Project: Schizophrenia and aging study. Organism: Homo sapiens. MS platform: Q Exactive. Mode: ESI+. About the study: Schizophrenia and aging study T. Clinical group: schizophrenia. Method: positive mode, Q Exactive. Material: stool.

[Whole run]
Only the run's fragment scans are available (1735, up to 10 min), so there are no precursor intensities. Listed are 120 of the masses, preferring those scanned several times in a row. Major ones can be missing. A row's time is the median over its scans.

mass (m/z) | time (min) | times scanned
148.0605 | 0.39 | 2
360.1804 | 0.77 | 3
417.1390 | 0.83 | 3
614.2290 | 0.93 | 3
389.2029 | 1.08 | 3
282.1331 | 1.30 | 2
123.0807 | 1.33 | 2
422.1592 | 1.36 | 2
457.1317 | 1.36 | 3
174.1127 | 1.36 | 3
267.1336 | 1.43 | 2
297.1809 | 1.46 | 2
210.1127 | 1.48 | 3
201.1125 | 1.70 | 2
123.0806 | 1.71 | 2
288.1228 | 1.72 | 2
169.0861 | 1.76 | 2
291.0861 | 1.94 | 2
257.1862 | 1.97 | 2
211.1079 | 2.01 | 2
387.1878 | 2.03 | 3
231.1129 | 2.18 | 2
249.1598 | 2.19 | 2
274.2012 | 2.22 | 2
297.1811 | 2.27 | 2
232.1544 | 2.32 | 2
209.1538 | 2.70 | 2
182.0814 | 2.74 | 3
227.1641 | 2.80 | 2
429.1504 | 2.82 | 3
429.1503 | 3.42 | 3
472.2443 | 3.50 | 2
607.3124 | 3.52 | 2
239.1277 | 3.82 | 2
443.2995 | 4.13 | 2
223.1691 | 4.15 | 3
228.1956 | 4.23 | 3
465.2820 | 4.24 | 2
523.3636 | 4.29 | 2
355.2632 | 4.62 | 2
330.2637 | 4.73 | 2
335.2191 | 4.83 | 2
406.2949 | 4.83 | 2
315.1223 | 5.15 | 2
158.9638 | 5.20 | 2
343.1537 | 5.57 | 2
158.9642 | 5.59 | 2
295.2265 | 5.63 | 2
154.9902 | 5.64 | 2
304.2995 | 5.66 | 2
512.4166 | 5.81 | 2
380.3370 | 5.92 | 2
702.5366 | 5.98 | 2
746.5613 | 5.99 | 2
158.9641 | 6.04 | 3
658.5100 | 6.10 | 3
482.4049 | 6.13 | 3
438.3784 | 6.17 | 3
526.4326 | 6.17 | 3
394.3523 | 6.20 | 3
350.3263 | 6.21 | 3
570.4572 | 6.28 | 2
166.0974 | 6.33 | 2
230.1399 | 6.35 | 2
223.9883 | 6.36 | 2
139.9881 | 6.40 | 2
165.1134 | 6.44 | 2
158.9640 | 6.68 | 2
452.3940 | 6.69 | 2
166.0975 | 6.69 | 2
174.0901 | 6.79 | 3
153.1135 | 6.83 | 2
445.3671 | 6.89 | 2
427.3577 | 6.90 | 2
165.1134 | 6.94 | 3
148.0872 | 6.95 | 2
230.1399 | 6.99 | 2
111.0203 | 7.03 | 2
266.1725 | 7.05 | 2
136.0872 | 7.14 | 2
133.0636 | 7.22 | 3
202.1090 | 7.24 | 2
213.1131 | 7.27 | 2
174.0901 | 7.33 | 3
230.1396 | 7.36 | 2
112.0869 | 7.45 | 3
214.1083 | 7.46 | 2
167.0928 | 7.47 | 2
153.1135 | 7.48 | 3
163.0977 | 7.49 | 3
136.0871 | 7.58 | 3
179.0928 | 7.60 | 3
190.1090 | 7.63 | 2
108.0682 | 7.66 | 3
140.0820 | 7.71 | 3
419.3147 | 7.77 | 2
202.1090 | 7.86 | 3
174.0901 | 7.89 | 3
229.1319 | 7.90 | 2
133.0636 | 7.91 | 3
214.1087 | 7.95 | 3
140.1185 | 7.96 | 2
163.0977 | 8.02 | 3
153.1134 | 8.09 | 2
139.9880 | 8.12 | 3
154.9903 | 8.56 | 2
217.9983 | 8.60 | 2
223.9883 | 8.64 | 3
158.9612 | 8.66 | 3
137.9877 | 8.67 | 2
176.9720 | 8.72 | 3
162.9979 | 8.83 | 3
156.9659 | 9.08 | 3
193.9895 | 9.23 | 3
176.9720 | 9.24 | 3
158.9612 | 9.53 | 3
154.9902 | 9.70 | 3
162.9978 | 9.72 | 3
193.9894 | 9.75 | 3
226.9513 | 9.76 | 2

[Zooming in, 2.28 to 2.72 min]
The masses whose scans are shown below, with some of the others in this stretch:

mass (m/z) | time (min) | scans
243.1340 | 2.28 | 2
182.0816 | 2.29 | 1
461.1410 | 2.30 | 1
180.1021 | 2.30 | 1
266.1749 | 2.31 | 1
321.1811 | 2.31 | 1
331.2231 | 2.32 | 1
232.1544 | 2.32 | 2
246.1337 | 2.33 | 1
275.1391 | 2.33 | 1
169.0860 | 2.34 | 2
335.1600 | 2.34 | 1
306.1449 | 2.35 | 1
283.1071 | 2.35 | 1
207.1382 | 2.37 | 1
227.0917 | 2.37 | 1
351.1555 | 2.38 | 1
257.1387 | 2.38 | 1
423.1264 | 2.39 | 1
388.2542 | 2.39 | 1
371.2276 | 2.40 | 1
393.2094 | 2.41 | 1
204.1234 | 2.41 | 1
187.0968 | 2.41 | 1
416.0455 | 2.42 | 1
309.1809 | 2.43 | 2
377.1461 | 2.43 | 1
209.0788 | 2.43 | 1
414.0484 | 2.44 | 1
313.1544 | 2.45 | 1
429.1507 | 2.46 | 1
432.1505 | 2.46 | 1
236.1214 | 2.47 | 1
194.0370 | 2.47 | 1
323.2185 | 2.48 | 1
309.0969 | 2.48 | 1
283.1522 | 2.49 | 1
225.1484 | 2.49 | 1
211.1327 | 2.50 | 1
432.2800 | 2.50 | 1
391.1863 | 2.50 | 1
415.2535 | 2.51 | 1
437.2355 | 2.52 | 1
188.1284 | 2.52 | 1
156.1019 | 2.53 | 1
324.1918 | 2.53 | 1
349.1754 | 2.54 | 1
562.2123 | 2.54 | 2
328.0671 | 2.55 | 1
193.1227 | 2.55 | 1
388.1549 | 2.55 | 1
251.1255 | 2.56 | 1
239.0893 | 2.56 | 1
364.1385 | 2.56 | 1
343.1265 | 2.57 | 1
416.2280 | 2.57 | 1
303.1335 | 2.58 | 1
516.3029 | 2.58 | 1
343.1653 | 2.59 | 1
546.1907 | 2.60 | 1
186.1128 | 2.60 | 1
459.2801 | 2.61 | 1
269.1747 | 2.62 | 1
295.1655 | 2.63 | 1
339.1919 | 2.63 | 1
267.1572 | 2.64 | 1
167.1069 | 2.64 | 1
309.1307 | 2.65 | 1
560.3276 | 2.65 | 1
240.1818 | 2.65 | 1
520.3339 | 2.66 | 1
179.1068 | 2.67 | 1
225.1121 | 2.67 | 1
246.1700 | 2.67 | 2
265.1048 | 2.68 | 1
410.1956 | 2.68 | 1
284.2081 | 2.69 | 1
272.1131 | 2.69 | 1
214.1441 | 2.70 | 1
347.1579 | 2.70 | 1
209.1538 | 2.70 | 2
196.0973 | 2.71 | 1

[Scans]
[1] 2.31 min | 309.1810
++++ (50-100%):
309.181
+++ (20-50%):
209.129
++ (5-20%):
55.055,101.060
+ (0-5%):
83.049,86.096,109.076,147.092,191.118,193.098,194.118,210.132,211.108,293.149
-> Tentative composition C16H25N2O4+. Estimated probability 0.58.
Peak formulas, by exact mass:
309.181 precursor
293.149 C15H21N2O4+
211.108 C10H15N2O3+
209.129 C11H17N2O2+
194.118 C11H16NO2+
193.098 C10H13N2O2+
191.118 C11H15N2O+
147.092 C9H11N2+
109.076 C6H9N2+
101.060 C5H9O2+
86.096 C5H12N+
83.049 C5H7O+
55.055 C4H7+

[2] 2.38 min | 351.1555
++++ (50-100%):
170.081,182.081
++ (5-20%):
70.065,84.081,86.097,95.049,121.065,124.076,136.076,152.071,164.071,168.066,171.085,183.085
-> Tentative composition C17H23N2O6+. This spectrum alone may not be enough to confirm it. Estimated probability 0.56.
Peak formulas, by exact mass:
182.081 C9H12NO3+
170.081 C8H12NO3+
168.066 C8H10NO3+
164.071 C9H10NO2+
152.071 C8H10NO2+
136.076 C8H10NO+
124.076 C7H10NO+
121.065 C8H9O+
95.049 C6H7O+
86.097 C5H12N+
84.081 C5H10N+
70.065 C4H8N+

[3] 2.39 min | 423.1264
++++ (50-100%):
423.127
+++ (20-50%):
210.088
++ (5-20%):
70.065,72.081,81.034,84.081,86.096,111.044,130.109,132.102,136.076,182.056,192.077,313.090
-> Small ions: 136.076 C8H10NO+, 132.102 C6H14NO2+, 111.044 C6H7O2+, 86.096 C5H12N+, 84.081 C5H10N+, 81.034 C5H5O+, 72.081 C4H10N+, 70.065 C4H8N+.

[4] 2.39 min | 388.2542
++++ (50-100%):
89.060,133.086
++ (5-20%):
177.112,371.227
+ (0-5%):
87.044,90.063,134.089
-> Likely Octaethylene glycol, OCCOCCOCCOCCOCCOCCOCCOCCO (C16H34O9, [M+NH4]+). Estimated probability 0.90. Likely class: Organooxygen compounds.
Candidates for C16H34O9 [M+NH4]+, with the chance of each:
90% Octaethylene glycol, OCCOCCOCCOCCOCCOCCOCCOCCO
10% not listed
Peak formulas, by exact mass:
371.227 C16H35O9+
177.112 C8H17O4+ from *CCOCCOCCOCCO
133.086 C6H13O3+ from *CCOCCOCCO
89.060 C4H9O2+ from *CCOCCO

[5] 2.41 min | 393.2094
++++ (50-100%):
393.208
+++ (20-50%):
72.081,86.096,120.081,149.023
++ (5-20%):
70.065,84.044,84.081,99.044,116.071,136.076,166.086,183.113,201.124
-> Comes out with scan 4, and together they fit one molecule, C16H34O9, as [M+NH4]+ there and [M+Na]+ here. Without that clue: Small ions: 136.076 C8H10NO+, 120.081 C8H10N+, 116.071 C5H10NO2+, 99.044 C5H7O2+, 86.096 C5H12N+, 84.081 C5H10N+, 84.044 C4H6NO+, 72.081 C4H10N+, 70.065 C4H8N+.

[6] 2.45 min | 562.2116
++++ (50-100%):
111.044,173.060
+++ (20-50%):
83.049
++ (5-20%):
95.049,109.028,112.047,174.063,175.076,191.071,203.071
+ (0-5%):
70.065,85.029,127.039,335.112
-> Ranked ion formulas (unconfirmed): C24H36NO14+ 0.62; C28H36NO9S+ 0.11. The first would be C24H32O14 as [M+NH4]+. If C24H36NO14+: assigned ions: 335.112 C17H19O7+, 203.071 C12H11O3+, 191.071 C11H11O3+, 175.076 C11H11O2+, 173.060 C11H9O2+, 127.039 C6H7O3+, 111.044 C6H7O2+, 109.028 C6H5O2+, 95.049 C6H7O+, 83.049 C5H7O+.

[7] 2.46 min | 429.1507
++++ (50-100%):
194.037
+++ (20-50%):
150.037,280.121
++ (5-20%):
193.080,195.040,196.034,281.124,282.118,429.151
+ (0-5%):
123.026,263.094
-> [M+H]+ of C22H25ClN4OS; best candidate, uncertain: CSc1ccccc1C(=N)N1CCN(CCc2cc3c(cc2Cl)NC(=O)C3)CC1. Estimated probability 0.64. Likely class: Indoles and derivatives.
Candidates for C22H25ClN4OS [M+H]+, with the chance of each:
64% CSc1ccccc1C(=N)N1CCN(CCc2cc3c(cc2Cl)NC(=O)C3)CC1
36% not listed
Peak formulas, by exact mass:
429.151 precursor
280.121 C14H19ClN3O+
263.094 C14H16ClN2O+
196.034 C13H8S+•
194.037 C10H9ClNO+
193.080 C10H13N2S+
150.037 C8H8NS+
123.026 C7H7S+

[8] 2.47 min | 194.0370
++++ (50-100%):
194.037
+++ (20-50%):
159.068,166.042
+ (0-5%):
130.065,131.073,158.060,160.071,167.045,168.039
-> Ion C10H9ClNO+, likely [M+H]+ of C10H8ClNO; structure open. Estimated probability 0.75.
Peak formulas, by exact mass:
194.037 precursor
166.042 C9H9ClN+
159.068 C10H9NO+•
158.060 C10H8NO+
131.073 C9H9N+•
130.065 C9H8N+

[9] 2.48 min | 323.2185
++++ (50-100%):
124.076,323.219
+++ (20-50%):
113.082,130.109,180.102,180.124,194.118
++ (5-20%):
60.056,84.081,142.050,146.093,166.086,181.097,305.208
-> Ranked ion formulas (unconfirmed): C15H27N6O2+ 0.65. The first would be C15H26N6O2 as [M+H]+. If C15H27N6O2+: assigned product ions: 305.208 C15H25N6O+, 194.118 C11H16NO2+, 181.097 C9H13N2O2+, 180.124 C8H14N5+, 180.102 C10H14NO2+, 166.086 C9H12NO2+, 146.093 C5H12N3O2+, 124.076 C7H10NO+, 113.082 C4H9N4+, 84.081 C5H10N+. Losses from the precursor: H2O to 305.208.

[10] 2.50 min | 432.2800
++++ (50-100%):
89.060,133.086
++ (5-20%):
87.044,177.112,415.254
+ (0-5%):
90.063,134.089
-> Likely Nonaethylene glycol, OCCOCCOCCOCCOCCOCCOCCOCCOCCO (C18H38O10, [M+NH4]+). Estimated probability 0.87. Likely class: Organooxygen compounds.
Candidates for C18H38O10 [M+NH4]+, with the chance of each:
87% Nonaethylene glycol, OCCOCCOCCOCCOCCOCCOCCOCCOCCO
13% not listed
Peak formulas, by exact mass:
415.254 C18H39O10+
177.112 C8H17O4+ from *CCOCCOCCOCCO
133.086 C6H13O3+ from *CCOCCOCCO
89.060 C4H9O2+ from *CCOCCO
87.044 C4H7O2+

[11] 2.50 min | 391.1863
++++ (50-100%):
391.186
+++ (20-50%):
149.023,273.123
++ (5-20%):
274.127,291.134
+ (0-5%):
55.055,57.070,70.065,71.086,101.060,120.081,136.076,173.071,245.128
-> Ranked ion formulas (unconfirmed): C20H27N2O6+ 0.62. If C20H27N2O6+: fragment formulas: 291.134 C15H19N2O4+, 273.123 C15H17N2O3+, 245.128 C14H17N2O2+, 173.071 C10H9N2O+, 149.023 C8H5O3+, 136.076 C8H10NO+, 120.081 C8H10N+, 101.060 C5H9O2+, 71.086 C5H11+, 70.065 C4H8N+, 57.070 C4H9+, 55.055 C4H7+.

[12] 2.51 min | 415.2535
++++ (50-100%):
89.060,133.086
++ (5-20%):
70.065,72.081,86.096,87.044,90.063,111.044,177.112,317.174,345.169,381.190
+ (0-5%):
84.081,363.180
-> Elutes with scan 10, and together they fit one molecule, C18H38O10, as [M+NH4]+ there and [M+H]+ here. From this scan alone: Small ions: 133.086 C6H13O3+, 111.044 C6H7O2+, 89.060 C4H9O2+, 87.044 C4H7O2+, 86.096 C5H12N+, 72.081 C4H10N+, 70.065 C4H8N+.

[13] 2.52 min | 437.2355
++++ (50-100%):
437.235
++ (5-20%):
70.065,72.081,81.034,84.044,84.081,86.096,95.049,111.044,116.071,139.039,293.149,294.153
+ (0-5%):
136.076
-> Appears at about the same time as scan 10, and together they fit one molecule, C18H38O10, as [M+NH4]+ there and [M+Na]+ here. Going by this scan only: Small ions: 139.039 C7H7O3+, 136.076 C8H10NO+, 116.071 C5H10NO2+, 111.044 C6H7O2+, 95.049 C6H7O+, 86.096 C5H12N+, 84.081 C5H10N+, 84.044 C4H6NO+, 81.034 C5H5O+, 72.081 C4H10N+, 70.065 C4H8N+.

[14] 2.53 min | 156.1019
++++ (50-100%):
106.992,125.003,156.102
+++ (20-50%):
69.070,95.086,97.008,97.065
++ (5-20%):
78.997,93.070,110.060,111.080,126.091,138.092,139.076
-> Ion C8H14NO2+, likely [M+H]+ of C8H13NO2; structure open.

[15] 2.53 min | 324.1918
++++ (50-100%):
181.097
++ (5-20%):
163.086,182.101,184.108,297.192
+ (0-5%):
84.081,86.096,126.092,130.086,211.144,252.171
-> Tentative composition C16H26N3O4+. A better scan would help confirm this. Estimated probability 0.69.
Peak formulas, by exact mass:
184.108 C8H14N3O2+
181.097 C9H13N2O2+
163.086 C9H11N2O+
126.092 C7H12NO+
86.096 C5H12N+

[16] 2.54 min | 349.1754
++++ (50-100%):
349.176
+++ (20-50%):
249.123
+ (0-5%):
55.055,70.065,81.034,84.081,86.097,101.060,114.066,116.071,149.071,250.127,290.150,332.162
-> Likely Enalaprilat, CC(NC(CCc1ccccc1)C(=O)O)C(=O)N1CCCC1C(=O)O or a close isomer (C18H24N2O5, [M+H]+). Estimated probability 0.75. Likely class: Carboxylic acids and derivatives. A better scan would help confirm this.
Peak formulas, by exact mass:
349.176 precursor
249.123 C13H17N2O3+
149.071 C8H9N2O+
116.071 C5H10NO2+
101.060 C5H9O2+
86.097 C5H12N+
84.081 C5H10N+
81.034 C5H5O+
70.065 C4H8N+
55.055 C4H7+

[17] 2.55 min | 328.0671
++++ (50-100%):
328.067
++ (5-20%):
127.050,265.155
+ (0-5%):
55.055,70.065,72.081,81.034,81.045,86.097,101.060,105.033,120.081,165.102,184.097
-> Small ions: 127.050 C5H7N2O2+, 120.081 C8H10N+, 101.060 C5H9O2+, 86.097 C5H12N+, 81.045 C4H5N2+, 81.034 C5H5O+, 72.081 C4H10N+, 70.065 C4H8N+, 55.055 C4H7+.

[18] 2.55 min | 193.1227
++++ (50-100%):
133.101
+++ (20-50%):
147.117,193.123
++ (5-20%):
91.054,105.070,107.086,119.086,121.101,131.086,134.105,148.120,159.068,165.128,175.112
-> Likely Jasmonic acid, CCC=CCC1C(=O)CCC1CC(=O)O (C12H18O3, [M+H-H2O]+). Estimated probability 0.74.
Candidates for C12H18O3 [M+H-H2O]+, with the chance of each:
74% Jasmonic acid, CCC=CCC1C(=O)CCC1CC(=O)O
26% not listed
Peak formulas, by exact mass:
193.123 precursor
175.112 C12H15O+
165.128 C11H17O+
147.117 C11H15+
133.101 C10H13+
131.086 C10H11+
121.101 C9H13+
119.086 C9H11+
107.086 C8H11+
105.070 C8H9+
91.054 C7H7+

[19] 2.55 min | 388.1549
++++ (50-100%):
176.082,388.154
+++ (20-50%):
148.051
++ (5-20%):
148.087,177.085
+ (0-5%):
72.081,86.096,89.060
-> [M+H]+ of C19H22ClN5O2; best candidate, uncertain: 4'-hydroxytrazodone, O=c1n(CCCN2CCN(c3ccc(O)c(Cl)c3)CC2)nc2ccccn12. Estimated probability 0.61. Likely class: Diazinanes.
Candidates for C19H22ClN5O2 [M+H]+, with the chance of each:
61% 4'-hydroxytrazodone, O=c1n(CCCN2CCN(c3ccc(O)c(Cl)c3)CC2)nc2ccccn12
4% O=c1n(CCC[N+]2([O-])CCN(c3cccc(Cl)c3)CC2)nc2ccccn12
35% not listed
Peak formulas, by exact mass:
388.154 precursor
176.082 C9H10N3O+
148.087 C8H10N3+
148.051 C7H6N3O+
86.096 C5H12N+

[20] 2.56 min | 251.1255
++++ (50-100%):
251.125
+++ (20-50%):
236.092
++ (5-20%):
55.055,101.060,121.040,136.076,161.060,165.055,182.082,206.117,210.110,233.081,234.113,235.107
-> Tentative composition C12H20NaO4+. A better scan would help confirm this.

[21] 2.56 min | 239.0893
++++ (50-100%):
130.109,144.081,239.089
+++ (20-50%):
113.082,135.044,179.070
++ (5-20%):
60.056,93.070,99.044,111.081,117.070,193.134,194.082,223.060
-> Tentative composition C10H16NaO5+. This ion alone may not settle the call.

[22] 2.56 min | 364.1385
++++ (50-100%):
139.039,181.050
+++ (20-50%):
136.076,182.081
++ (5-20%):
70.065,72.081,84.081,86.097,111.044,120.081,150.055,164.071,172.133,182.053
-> Tentative composition C18H22NO7+. Estimated probability 0.78.
Peak formulas, by exact mass:
182.081 C9H12NO3+
181.050 C9H9O4+
164.071 C9H10NO2+
150.055 C8H8NO2+
139.039 C7H7O3+
111.044 C6H7O2+

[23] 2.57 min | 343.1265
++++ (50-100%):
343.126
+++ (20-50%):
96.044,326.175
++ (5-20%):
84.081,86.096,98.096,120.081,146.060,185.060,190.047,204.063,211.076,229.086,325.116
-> Losses from the precursor: H2O to 325.116. Small ions: 120.081 C8H10N+, 98.096 C6H12N+, 96.044 C5H6NO+, 86.096 C5H12N+, 84.081 C5H10N+.

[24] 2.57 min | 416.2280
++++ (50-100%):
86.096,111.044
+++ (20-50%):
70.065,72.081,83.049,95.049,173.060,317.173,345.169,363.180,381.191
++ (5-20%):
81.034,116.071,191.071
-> Tentative composition C20H34NO8+. Estimated probability 0.54.
Peak formulas, by exact mass:
381.191 C20H29O7+
363.180 C20H27O6+
345.169 C20H25O5+
191.071 C11H11O3+
173.060 C11H9O2+
111.044 C6H7O2+
95.049 C6H7O+
83.049 C5H7O+
81.034 C5H5O+

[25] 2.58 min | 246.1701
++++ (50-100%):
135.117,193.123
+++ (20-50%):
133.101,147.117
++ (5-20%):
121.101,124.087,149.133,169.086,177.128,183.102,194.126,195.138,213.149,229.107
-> Ion C12H24NO4+, likely [M+NH4]+ of C12H20O4; structure open. Estimated probability 0.84.
Peak formulas, by exact mass:
193.123 C12H17O2+
183.102 C10H15O3+
169.086 C9H13O3+
149.133 C11H17+
147.117 C11H15+
135.117 C10H15+
133.101 C10H13+
121.101 C9H13+

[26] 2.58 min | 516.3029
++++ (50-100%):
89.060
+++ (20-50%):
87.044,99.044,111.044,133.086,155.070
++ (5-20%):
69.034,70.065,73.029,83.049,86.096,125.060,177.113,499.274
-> Tentative composition C22H46NO12+. Estimated probability 0.69.
Candidates for C22H42O12 [M+NH4]+, with the chance of each:
28% OCCOCCOCCOCCOC1COC2C(OCCOCCOCCOCCO)COC12
6% O=C(CCCCC(=O)OCCOCCOCCOCCO)OCCOCCOCCOCCO
3% OCCOCCOCCOCCOCCOC1COC2C(OCCOCCOCCO)COC12 (in silico)
63% not listed
Peak formulas, by exact mass:
499.274 C22H43O12+
177.113 C8H17O4+
155.070 C8H11O3+
133.086 C6H13O3+
125.060 C7H9O2+
111.044 C6H7O2+
99.044 C5H7O2+
89.060 C4H9O2+
87.044 C4H7O2+
83.049 C5H7O+
73.029 C3H5O2+
69.034 C4H5O+

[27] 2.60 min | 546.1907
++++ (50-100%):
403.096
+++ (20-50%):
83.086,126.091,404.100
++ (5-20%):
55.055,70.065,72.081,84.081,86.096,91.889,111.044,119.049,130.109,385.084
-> Small ions: 126.091 C7H12NO+, 111.044 C6H7O2+, 86.096 C5H12N+, 84.081 C5H10N+, 83.086 C6H11+, 72.081 C4H10N+, 70.065 C4H8N+, 55.055 C4H7+.

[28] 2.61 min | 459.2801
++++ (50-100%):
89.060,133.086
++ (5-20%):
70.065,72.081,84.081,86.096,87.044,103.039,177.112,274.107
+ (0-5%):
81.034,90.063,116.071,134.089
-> Small ions: 133.086 C6H13O3+, 103.039 C4H7O3+, 89.060 C4H9O2+, 87.044 C4H7O2+, 86.096 C5H12N+, 84.081 C5H10N+, 72.081 C4H10N+, 70.065 C4H8N+.

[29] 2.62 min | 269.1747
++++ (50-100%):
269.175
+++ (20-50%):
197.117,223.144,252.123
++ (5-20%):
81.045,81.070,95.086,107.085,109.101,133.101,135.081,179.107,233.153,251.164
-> Ion formula C15H25O4+; adduct and structure open. Estimated probability 0.99.
Candidates for C15H24O4 [M+H]+, with the chance of each:
31% Deoxydihydro-artemisinin, CC1CCC2C(C)C(O)OC3OC4(C)CCC1C32O4
69% not listed
Peak formulas, by exact mass:
269.175 precursor
251.164 C15H23O3+
233.153 C15H21O2+
197.117 C11H17O3+
179.107 C11H15O2+
135.081 C9H11O+
133.101 C10H13+
109.101 C8H13+
107.085 C8H11+
95.086 C7H11+
81.070 C6H9+

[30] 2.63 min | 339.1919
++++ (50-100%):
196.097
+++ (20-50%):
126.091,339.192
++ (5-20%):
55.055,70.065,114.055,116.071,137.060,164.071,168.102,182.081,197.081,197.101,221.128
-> Tentative composition C17H27N2O5+. This ion alone may not settle the call. Estimated probability 0.59.
Peak formulas, by exact mass:
339.192 precursor
221.128 C12H17N2O2+
197.081 C10H13O4+
196.097 C10H14NO3+
182.081 C9H12NO3+
168.102 C9H14NO2+
164.071 C9H10NO2+
137.060 C8H9O2+
126.091 C7H12NO+
116.071 C5H10NO2+
114.055 C5H8NO2+
70.065 C4H8N+
55.055 C4H7+

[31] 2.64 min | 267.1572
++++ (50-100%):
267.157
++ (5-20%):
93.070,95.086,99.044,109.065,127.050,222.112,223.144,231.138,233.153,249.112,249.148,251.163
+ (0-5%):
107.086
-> Tentative composition C13H24NaO4+. A better scan would help confirm this.

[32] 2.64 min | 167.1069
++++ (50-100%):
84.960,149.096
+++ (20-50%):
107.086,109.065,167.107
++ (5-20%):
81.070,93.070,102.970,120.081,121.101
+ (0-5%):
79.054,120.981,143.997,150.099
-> Ion formula C10H15O2+; adduct and structure open. Estimated probability 1.00.
Peak formulas, by exact mass:
167.107 precursor
149.096 C10H13O+
121.101 C9H13+
109.065 C7H9O+
107.086 C8H11+
93.070 C7H9+
81.070 C6H9+
79.054 C6H7+

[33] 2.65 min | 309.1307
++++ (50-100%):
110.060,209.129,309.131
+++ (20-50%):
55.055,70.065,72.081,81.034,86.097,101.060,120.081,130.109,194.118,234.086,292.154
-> Small ions: 120.081 C8H10N+, 110.060 C6H8NO+, 101.060 C5H9O2+, 86.097 C5H12N+, 81.034 C5H5O+, 72.081 C4H10N+, 70.065 C4H8N+, 55.055 C4H7+.

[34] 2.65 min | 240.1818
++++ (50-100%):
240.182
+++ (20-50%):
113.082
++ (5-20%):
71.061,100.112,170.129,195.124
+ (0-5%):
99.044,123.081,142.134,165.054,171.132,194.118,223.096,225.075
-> Ranked ion formulas (unconfirmed): C11H22N5O+ 0.37. Losses from the precursor: C2H7N to 195.124. Small ions: 170.129 C8H16N3O+, 142.134 C7H16N3+, 113.082 C4H9N4+, 71.061 C3H7N2+.

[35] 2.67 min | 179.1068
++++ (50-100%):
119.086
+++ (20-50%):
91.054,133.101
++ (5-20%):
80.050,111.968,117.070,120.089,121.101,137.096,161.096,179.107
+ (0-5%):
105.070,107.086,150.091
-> Ion C11H15O2+, likely [M+H]+ of C11H14O2; structure open. Estimated probability 0.76.
Peak formulas, by exact mass:
179.107 precursor
161.096 C11H13O+
137.096 C9H13O+
133.101 C10H13+
121.101 C9H13+
119.086 C9H11+
117.070 C9H9+
107.086 C8H11+
105.070 C8H9+
91.054 C7H7+

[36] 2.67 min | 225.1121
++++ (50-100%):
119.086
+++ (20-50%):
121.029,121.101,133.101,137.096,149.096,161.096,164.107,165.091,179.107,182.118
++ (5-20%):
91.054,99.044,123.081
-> Ion C12H17O4+, likely [M+H]+ of C12H16O4; structure open. Estimated probability 0.87.
Peak formulas, by exact mass:
179.107 C11H15O2+
165.091 C10H13O2+
161.096 C11H13O+
149.096 C10H13O+
137.096 C9H13O+
133.101 C10H13+
123.081 C8H11O+
121.101 C9H13+
121.029 C7H5O2+
119.086 C9H11+
99.044 C5H7O2+
91.054 C7H7+

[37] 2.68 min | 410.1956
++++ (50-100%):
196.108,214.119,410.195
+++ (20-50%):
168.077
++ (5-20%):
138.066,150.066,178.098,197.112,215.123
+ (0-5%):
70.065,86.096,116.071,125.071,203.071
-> Small ions: 168.077 C7H10N3O2+, 138.066 C6H8N3O+.

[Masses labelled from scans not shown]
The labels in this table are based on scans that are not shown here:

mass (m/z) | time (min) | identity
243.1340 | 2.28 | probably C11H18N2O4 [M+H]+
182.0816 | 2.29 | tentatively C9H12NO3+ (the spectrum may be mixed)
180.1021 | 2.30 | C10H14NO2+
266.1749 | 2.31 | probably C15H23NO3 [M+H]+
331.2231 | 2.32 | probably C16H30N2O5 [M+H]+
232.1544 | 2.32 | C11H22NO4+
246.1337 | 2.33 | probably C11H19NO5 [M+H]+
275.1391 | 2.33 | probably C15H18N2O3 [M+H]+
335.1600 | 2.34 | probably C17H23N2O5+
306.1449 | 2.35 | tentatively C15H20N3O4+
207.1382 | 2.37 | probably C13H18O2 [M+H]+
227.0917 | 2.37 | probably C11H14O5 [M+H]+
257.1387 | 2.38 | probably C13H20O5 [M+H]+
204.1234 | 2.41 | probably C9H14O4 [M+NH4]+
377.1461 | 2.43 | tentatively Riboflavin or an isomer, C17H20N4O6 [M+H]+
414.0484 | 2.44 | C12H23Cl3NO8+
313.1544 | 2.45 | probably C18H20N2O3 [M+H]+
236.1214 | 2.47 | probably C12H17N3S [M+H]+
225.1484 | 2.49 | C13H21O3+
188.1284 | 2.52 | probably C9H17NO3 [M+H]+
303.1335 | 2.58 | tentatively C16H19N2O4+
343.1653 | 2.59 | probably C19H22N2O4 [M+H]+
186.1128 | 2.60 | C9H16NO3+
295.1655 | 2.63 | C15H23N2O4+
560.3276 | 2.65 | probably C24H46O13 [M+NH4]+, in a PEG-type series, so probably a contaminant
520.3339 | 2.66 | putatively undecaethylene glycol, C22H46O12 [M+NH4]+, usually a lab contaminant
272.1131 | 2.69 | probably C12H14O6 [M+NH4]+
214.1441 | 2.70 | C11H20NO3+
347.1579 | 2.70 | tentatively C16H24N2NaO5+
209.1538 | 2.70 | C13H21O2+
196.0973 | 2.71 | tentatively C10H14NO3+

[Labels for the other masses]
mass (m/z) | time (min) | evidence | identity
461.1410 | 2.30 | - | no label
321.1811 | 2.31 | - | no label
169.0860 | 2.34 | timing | probably [M+H-H2O]+ of the molecule that gives 204.1234 (C9H14O4)
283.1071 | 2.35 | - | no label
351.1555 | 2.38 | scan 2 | tentatively C17H23N2O6+
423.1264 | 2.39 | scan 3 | no label
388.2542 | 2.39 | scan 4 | likely Octaethylene glycol, C16H34O9 [M+NH4]+, usually a lab contaminant
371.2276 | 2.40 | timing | probably [M+H]+ of the molecule that gives 388.2542 (likely Octaethylene glycol), usually a lab contaminant
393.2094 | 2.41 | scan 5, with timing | probably [M+Na]+ of the molecule that gives 388.2542 (likely Octaethylene glycol), usually a lab contaminant
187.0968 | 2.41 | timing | probably [M+H]+ of the molecule that gives 204.1234 (C9H14O4)
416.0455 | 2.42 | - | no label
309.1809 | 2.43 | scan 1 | tentatively C16H25N2O4+
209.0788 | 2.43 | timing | probably [M+Na]+ of the molecule that gives 204.1234 (C9H14O4)
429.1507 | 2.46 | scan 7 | tentatively CSc1ccccc1C(=N)N1CCN(CCc2cc3c(cc2Cl)NC(=O)C3)CC1, C22H25ClN4OS [M+H]+
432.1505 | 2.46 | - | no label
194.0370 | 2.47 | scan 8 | probably C10H8ClNO [M+H]+
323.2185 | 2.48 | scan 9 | no label
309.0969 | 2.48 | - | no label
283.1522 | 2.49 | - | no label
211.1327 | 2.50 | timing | probably [M+H]+ of the molecule that gives 193.1227 (likely Jasmonic acid)
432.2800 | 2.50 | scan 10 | likely Nonaethylene glycol, C18H38O10 [M+NH4]+, usually a lab contaminant
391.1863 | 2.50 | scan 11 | no label
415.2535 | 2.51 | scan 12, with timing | probably [M+H]+ of the molecule that gives 432.2800 (likely Nonaethylene glycol), usually a lab contaminant
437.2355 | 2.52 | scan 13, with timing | probably [M+Na]+ of the molecule that gives 432.2800 (likely Nonaethylene glycol), usually a lab contaminant
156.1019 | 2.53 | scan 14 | probably C8H13NO2 [M+H]+
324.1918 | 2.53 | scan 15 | tentatively C16H26N3O4+
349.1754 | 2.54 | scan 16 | likely Enalaprilat or an isomer, C18H24N2O5 [M+H]+
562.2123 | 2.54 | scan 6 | no label
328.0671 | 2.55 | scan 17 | no label
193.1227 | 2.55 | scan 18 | likely Jasmonic acid, C12H18O3 [M+H-H2O]+
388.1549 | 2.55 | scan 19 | tentatively 4'-hydroxytrazodone, C19H22ClN5O2 [M+H]+
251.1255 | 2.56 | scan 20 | tentatively C12H20NaO4+
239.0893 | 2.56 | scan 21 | tentatively C10H16NaO5+
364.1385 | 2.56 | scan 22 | tentatively C18H22NO7+
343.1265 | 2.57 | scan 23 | no label
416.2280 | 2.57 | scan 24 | tentatively C20H34NO8+
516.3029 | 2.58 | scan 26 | tentatively C22H46NO12+, in a PEG-type series, so probably a contaminant
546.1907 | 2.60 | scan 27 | no label
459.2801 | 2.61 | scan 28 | no label
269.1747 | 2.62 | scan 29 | C15H25O4+
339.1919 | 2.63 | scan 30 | tentatively C17H27N2O5+
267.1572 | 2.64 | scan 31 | tentatively C13H24NaO4+
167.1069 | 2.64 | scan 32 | C10H15O2+
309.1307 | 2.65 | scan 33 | no label
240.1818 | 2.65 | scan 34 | no label
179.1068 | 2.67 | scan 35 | probably C11H14O2 [M+H]+
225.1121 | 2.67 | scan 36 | probably C12H16O4 [M+H]+
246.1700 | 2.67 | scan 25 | probably C12H20O4 [M+NH4]+
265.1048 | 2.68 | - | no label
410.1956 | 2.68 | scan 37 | no label
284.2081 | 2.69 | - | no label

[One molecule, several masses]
- At 2.39 min, 3 masses probably come from one molecule, likely Octaethylene glycol (C16H34O9), usually a lab contaminant: 388.2542 [M+NH4]+, 371.2276 [M+H]+ and 393.2094 [M+Na]+.
- At 2.41 min, 4 masses probably come from one molecule, C9H14O4: 204.1234 [M+NH4]+, 187.0968 [M+H]+, 209.0788 [M+Na]+ and 169.0860 [M+H-H2O]+.
- At 2.50 min, 3 masses probably come from one molecule, likely Nonaethylene glycol (C18H38O10), usually a lab contaminant: 432.2800 [M+NH4]+, 415.2535 [M+H]+ and 437.2355 [M+Na]+.
- At 2.55 min, 2 masses probably come from one molecule, likely Jasmonic acid (C12H18O3): 193.1227 [M+H-H2O]+ and 211.1327 [M+H]+.